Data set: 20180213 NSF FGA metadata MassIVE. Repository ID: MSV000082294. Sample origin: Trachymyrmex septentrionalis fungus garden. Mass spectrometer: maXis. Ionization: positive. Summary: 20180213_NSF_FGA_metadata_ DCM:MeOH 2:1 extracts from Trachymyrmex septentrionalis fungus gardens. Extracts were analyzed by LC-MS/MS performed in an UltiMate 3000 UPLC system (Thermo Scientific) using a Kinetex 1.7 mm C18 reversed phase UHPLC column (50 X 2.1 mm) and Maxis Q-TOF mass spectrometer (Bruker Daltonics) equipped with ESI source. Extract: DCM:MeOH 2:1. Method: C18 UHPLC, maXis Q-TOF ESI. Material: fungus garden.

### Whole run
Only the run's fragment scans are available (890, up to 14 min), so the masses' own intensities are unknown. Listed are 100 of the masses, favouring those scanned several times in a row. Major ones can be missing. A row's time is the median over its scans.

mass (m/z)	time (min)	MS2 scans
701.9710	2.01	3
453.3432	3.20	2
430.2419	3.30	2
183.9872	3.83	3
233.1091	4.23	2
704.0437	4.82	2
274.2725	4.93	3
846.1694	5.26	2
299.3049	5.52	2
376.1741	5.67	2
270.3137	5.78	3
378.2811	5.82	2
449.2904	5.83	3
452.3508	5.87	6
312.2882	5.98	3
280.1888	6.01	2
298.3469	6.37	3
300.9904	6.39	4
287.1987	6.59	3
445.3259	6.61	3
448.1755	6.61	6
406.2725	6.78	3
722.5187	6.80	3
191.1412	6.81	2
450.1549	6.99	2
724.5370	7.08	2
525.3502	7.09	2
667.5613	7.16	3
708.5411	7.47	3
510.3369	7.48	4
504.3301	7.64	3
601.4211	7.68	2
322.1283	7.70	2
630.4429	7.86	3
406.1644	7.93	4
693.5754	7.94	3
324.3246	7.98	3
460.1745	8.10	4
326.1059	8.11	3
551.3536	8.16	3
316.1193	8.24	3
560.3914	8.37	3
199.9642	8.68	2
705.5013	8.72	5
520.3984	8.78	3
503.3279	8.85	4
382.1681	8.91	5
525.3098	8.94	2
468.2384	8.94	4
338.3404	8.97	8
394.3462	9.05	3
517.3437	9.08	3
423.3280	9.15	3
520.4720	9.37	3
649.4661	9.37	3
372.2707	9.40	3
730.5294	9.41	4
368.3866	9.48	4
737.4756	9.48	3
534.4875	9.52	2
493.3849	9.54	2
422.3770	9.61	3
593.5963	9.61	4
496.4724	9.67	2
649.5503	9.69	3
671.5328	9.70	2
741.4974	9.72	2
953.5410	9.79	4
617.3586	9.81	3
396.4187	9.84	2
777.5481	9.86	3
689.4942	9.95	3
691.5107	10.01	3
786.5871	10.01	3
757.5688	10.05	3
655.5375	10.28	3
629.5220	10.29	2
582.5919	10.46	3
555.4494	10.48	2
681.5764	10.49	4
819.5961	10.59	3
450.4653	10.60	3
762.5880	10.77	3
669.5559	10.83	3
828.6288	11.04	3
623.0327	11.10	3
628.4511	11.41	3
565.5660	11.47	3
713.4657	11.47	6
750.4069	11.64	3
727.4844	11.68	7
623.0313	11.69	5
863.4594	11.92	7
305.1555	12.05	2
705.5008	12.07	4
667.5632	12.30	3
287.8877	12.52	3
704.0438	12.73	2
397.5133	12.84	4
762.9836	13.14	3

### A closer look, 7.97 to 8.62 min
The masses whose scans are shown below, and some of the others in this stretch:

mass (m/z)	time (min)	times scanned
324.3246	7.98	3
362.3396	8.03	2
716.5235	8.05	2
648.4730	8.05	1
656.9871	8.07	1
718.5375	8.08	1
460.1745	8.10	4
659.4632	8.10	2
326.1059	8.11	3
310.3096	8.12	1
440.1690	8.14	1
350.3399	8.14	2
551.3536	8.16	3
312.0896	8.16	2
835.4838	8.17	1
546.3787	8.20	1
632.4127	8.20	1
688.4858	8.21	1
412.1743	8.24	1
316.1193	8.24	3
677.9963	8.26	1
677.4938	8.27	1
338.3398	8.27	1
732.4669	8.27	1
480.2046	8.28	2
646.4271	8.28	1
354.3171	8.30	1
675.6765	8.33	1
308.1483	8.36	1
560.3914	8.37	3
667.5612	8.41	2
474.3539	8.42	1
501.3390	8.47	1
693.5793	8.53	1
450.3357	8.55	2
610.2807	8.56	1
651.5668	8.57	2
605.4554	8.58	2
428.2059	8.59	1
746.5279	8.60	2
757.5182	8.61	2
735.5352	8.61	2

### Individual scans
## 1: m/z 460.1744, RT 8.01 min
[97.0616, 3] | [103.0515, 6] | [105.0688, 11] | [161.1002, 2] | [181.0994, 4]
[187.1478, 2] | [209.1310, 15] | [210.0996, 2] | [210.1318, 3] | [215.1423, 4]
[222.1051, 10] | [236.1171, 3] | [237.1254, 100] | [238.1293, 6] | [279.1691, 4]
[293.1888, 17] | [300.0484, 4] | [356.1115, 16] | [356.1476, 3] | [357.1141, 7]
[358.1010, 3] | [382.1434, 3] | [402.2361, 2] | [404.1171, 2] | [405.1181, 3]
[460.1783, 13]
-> Candidate ion formulas, none certain: C27H26NO6+ 0.52. Under C27H26NO6+: fragment formulas: 356.1115 C19H18NO6+, 300.0484 C15H10NO6+, 237.1254 C17H17O+, 209.1310 C16H17+, 105.0688 C8H9+. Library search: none.

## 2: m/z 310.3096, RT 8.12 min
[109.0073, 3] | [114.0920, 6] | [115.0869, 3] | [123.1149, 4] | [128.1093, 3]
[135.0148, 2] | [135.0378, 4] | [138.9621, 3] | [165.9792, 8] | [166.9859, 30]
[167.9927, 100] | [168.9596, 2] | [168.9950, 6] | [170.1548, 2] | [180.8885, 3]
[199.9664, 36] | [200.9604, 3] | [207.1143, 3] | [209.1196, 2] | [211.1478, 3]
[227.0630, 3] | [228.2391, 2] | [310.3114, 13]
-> Tentative composition C20H40NO+. Some main peaks are unassigned, so the spectrum may be mixed.

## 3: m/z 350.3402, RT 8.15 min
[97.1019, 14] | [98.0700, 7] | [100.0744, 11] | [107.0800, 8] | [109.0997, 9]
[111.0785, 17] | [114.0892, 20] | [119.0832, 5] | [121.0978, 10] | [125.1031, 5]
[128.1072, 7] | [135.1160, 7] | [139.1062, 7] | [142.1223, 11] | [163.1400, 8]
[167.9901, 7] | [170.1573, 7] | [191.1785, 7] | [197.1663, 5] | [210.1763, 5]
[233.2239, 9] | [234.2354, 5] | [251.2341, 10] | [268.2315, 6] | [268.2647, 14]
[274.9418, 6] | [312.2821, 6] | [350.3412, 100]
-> Low-mass fragments fit 107.0800 C3H11N2O2+, 97.1019 C7H13+. No formula scored well. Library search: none.

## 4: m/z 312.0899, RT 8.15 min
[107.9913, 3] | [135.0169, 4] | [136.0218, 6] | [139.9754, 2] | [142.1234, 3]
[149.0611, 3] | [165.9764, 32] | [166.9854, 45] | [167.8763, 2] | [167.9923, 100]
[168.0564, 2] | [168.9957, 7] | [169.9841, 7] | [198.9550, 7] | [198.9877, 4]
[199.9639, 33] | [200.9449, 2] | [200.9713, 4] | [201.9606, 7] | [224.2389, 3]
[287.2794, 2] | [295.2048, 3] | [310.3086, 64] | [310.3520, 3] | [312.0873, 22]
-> C15H22NS3+; most likely C15H21NS3 as [M+H]+. No structure assigned. Class: Benzothiazoles.
Structure candidates for C15H21NS3 [M+H]+, most likely first: 44% 2-(octyldisulfanyl)-1,3-benzothiazole, CCCCCCCCSSc1nc2ccccc2s1 | 7% 2-(2-ethylhexyldisulfanyl)-1,3-benzothiazole, CCCCC(CC)CSSc1nc2ccccc2s1 | 49% none of these
Fragment ions: 136.0218 C7H6NS+ | 165.9764 C7H4NS2+ | 167.9923 C7H6NS2+ | 199.9639 C7H6NS3+ | 312.0873 precursor

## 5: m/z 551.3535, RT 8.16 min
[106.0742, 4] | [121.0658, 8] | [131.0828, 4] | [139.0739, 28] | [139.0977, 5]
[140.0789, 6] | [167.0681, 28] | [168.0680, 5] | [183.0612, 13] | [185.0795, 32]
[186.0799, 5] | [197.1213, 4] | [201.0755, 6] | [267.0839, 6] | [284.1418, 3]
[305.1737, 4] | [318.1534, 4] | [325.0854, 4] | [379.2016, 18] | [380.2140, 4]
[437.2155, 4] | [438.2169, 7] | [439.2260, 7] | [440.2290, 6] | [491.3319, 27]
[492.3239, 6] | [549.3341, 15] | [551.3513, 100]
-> C29H52NaO8+; most likely C29H52O8 as [M+Na]+. No structure assigned.
Fragment ions: 121.0658 C8H9O+ | 167.0681 C7H12NaO3+ | 183.0612 C7H12NaO4+ | 201.0755 C9H13O5+ | 305.1737 C16H26NaO4+ | 437.2155 C21H34NaO8+ | 439.2260 C21H36NaO8+ | 491.3319 C27H48NaO6+ | 551.3513 precursor

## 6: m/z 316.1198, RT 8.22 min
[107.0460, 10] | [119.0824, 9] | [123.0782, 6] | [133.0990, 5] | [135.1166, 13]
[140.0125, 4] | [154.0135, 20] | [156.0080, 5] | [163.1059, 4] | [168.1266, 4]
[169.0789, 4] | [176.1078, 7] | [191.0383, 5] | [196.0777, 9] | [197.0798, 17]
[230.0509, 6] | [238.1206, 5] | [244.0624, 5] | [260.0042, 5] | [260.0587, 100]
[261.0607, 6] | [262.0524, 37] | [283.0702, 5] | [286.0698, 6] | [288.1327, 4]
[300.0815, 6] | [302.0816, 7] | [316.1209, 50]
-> Tentatively Bumetrizole, Cc1cc(-n2nc3ccc(Cl)cc3n2)c(O)c(C(C)(C)C)c1 (C17H18ClN3O, [M+H]+). Class: Azoles. This scan alone may not settle the call.
Structure candidates for C17H18ClN3O [M+H]+, most likely first: 57% Bumetrizole, Cc1cc(-n2nc3ccc(Cl)cc3n2)c(O)c(C(C)(C)C)c1 | 43% none of these
Fragment ions: 135.1166 C10H15+ | 169.0789 C10H14Cl+ | 176.1078 C11H14NO+ | 238.1206 C16H16NO+ | 244.0624 C13H11ClN3+ | 260.0587 C13H11ClN3O+ | 316.1209 precursor

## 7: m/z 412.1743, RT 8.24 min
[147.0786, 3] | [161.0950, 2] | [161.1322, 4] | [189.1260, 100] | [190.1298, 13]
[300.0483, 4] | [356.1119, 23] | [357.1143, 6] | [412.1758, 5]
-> Likely metal adduct ion.

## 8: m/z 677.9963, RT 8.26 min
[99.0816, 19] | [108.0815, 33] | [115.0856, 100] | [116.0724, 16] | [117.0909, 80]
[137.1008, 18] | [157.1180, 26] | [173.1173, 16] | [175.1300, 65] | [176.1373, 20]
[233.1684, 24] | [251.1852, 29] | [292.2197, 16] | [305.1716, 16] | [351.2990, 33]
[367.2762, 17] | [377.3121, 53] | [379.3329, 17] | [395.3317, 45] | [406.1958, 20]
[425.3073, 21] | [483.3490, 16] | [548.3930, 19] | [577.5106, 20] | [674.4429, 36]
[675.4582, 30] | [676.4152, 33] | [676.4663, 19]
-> Low-mass fragments fit 115.0856 C5H11N2O+, 108.0815 C7H10N+, 99.0816 C6H11O+. No formula scored well. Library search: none.

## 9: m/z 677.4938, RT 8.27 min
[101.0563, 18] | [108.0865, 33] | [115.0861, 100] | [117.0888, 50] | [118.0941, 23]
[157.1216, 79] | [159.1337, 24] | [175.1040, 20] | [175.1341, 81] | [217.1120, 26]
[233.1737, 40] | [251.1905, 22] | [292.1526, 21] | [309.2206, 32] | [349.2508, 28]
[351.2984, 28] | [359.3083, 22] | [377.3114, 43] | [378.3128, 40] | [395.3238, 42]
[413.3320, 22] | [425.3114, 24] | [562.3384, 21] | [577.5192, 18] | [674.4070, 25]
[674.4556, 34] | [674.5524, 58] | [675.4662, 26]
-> Low-mass fragments fit 115.0861 C5H11N2O+. No formula scored well. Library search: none.

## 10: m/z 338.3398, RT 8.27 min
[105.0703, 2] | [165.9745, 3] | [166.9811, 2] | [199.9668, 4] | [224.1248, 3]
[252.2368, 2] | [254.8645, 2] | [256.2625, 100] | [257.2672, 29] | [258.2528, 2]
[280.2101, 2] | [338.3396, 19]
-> Tentatively N-cyclohexylhexadecanamide, CCCCCCCCCCCCCCCC(=O)NC1CCCCC1 or a related isomer (C22H43NO, [M+H]+). This scan alone may not settle the call.
Fragment ions: 256.2625 C16H34NO+ | 338.3396 precursor

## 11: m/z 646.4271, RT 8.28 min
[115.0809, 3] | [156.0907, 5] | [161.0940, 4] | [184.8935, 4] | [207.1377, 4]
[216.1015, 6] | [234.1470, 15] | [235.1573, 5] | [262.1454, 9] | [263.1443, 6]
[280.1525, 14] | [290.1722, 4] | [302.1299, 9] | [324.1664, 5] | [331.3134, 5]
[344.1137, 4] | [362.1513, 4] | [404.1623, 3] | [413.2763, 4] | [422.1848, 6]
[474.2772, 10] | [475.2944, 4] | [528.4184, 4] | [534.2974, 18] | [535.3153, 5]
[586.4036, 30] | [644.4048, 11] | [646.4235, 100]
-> Tentative composition C35H61NNaO8+. This scan alone may not settle the call.
Fragment ions: 161.0940 C9H14NaO+ | 207.1377 C13H19O2+ | 216.1015 C13H14NO2+ | 262.1454 C15H20NO3+ | 263.1443 C19H19O+ | 324.1664 C13H26NO8+ | 586.4036 C33H57NNaO6+ | 646.4235 precursor

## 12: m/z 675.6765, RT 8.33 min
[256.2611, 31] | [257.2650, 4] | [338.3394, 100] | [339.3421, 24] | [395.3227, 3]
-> Appears at about the same time as scan 10, and together they fit one molecule, C22H43NO, as [M+H]+ there and [2M+H]+ here. The ion is then C44H87N2O2+.
Fragment ions: 256.2611 C16H34NO+ | 338.3394 C22H44NO+

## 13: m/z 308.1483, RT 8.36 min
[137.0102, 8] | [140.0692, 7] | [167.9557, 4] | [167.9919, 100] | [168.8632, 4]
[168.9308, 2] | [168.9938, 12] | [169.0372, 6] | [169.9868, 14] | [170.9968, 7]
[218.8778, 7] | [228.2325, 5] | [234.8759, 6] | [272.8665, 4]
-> Candidate ion formulas, none certain: C16H22NO5+ 0.56. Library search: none.

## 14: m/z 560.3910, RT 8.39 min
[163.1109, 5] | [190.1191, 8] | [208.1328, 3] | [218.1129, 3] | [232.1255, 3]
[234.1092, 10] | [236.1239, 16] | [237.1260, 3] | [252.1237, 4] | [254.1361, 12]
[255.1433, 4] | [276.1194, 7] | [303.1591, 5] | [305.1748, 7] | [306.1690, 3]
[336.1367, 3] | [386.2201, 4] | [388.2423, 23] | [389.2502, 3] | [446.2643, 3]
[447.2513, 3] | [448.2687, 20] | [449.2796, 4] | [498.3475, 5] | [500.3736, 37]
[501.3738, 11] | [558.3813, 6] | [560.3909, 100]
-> C31H55NNaO6+; most likely C31H55NO6 as [M+Na]+. No structure assigned.
Fragment ions: 163.1109 C11H15O+ | 190.1191 C10H17NNaO+ | 208.1328 C12H18NO2+ | 218.1129 C11H17NNaO2+ | 234.1092 C11H17NNaO3+ | 236.1239 C11H19NNaO3+ | 252.1237 C13H18NO4+ | 276.1194 C13H19NNaO4+ | 303.1591 C18H23O4+ | 305.1748 C18H25O4+ | 388.2423 C21H35NNaO4+ | 448.2687 C23H39NNaO6+ | 560.3909 precursor

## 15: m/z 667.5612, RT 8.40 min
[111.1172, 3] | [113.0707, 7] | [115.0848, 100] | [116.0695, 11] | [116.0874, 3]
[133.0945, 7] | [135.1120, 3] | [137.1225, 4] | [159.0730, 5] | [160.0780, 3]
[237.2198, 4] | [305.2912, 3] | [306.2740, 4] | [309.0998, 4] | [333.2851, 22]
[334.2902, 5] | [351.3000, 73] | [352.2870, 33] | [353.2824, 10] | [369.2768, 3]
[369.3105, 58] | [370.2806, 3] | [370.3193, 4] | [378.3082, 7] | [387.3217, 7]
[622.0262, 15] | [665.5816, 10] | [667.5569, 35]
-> C39H75N2O6+; most likely C39H74N2O6 as [M+H]+. No structure assigned. Class: Carboxylic acids and derivatives.
Fragment ions: 113.0707 C5H9N2O+ | 116.0695 C5H10NO2+ | 351.3000 C21H39N2O2+ | 353.2824 C25H37O+ | 369.3105 C21H41N2O3+ | 387.3217 C21H43N2O4+ | 667.5569 precursor

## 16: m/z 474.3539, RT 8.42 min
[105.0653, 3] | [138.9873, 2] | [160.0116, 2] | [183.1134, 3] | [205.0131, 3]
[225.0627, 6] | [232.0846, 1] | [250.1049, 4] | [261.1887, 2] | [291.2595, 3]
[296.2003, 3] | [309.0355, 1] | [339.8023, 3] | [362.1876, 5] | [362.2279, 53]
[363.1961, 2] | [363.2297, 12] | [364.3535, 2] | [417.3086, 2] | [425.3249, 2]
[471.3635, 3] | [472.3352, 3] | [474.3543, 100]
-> Tentative composition C29H48NO4+. This scan alone may not settle the call.

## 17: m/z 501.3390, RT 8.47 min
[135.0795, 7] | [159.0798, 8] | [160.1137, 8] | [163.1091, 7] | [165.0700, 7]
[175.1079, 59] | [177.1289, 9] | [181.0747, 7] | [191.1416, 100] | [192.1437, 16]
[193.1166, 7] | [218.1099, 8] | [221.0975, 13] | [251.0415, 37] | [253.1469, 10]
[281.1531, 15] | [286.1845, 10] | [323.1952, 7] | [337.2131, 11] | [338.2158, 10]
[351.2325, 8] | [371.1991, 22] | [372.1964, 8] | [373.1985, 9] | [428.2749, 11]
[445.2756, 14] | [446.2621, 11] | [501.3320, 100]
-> Losses from the precursor: C4H8 to 445.2756. Candidate ion formulas, none certain: C26H49N2O5S+ 0.11. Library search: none.

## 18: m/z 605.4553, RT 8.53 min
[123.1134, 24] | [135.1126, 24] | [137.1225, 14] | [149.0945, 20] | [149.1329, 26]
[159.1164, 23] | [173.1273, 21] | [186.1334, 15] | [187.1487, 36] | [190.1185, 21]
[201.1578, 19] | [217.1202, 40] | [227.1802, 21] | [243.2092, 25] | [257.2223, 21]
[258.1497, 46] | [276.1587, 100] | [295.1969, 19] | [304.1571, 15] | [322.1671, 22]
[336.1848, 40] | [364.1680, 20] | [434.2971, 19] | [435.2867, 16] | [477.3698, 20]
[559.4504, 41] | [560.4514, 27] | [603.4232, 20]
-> Tentative composition C40H61O4+. This scan alone may not settle the call. Some main peaks are unassigned, so the spectrum may be mixed.

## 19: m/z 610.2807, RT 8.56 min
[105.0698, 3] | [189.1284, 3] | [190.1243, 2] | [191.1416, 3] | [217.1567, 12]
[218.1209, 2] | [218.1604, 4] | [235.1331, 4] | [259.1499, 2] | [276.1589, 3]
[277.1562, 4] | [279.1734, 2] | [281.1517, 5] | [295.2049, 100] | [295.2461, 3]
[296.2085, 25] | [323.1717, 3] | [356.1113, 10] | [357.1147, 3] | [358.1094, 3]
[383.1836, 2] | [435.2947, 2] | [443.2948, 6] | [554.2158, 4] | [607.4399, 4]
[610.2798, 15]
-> Candidate ion formulas, none certain: C37H40NO7+ 0.18. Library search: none.

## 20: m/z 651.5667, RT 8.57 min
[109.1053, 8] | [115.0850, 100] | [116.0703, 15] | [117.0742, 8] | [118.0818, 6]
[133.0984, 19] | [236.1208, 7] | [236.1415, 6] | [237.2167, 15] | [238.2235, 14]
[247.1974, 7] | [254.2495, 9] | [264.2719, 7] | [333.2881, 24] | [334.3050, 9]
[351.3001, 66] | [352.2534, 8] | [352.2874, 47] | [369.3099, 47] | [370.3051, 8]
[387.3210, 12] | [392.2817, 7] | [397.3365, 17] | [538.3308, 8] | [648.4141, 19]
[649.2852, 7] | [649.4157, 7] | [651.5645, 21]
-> Tentative composition C39H75N2O5+.
Structure candidates for C39H74N2O5 [M+H]+, most likely first: 14% CCCCCCCCC=CCCCCCCCC(=O)OC(CCCCCCCC)CCCCCCC(=O)NC(CCCN)C(=O)O | 7% CCCCCCC=CCCCCCCCC(=O)OC(CCCCCCCCC)CCCCCCCC(=O)NC(CCCN)C(=O)O | 79% none of these
Fragment ions: 115.0850 C5H11N2O+ | 116.0703 C5H10NO2+ | 236.1415 C17H18N+ | 333.2881 C21H37N2O+ | 351.3001 C21H39N2O2+ | 369.3099 C21H41N2O3+ | 387.3210 C21H43N2O4+ | 651.5645 precursor

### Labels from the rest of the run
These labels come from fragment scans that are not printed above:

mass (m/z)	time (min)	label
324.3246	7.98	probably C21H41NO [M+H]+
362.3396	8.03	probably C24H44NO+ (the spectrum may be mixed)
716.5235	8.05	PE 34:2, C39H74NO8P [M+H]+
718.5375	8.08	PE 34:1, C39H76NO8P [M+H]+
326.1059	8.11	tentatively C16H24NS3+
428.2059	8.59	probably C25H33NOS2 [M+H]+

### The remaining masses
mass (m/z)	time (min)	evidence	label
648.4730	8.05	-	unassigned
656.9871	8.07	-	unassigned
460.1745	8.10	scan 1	unassigned
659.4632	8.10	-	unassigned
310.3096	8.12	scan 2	tentatively C20H40NO+ (the spectrum may be mixed)
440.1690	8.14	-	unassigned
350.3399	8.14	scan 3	unassigned
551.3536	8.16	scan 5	probably C29H52O8 [M+Na]+
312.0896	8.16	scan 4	probably C15H21NS3 [M+H]+
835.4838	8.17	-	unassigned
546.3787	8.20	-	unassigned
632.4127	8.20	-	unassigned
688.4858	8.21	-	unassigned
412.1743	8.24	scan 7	probably a metal adduct ion
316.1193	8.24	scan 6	tentatively Bumetrizole, C17H18ClN3O [M+H]+, usually a lab contaminant
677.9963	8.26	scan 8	unassigned
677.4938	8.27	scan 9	unassigned
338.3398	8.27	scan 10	tentatively N-cyclohexylhexadecanamide or an isomer, C22H43NO [M+H]+, usually a lab contaminant
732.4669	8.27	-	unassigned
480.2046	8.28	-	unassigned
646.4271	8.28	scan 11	tentatively C35H61NNaO8+
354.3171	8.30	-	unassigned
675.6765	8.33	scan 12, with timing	probably [2M+H]+ of the molecule that gives 338.3398 (tentatively N-cyclohexylhexadecanamide or an isomer), usually a lab contaminant
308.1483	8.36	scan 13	unassigned
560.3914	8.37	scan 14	probably C31H55NO6 [M+Na]+
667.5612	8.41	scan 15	probably C39H74N2O6 [M+H]+
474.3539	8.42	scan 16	tentatively C29H48NO4+
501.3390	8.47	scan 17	unassigned
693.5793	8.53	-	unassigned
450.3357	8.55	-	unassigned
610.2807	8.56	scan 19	unassigned
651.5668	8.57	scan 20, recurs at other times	tentatively C39H75N2O5+ (perhaps background, or a peak's tail)
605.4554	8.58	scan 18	tentatively C40H61O4+ (the spectrum may be mixed)
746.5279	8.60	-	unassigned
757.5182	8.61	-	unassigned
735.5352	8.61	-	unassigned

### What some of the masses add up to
- At 8.27 min, 2 masses probably come from one molecule, tentatively N-cyclohexylhexadecanamide or an isomer (C22H43NO), usually a lab contaminant: 338.3398 [M+H]+ and 675.6765 [2M+H]+.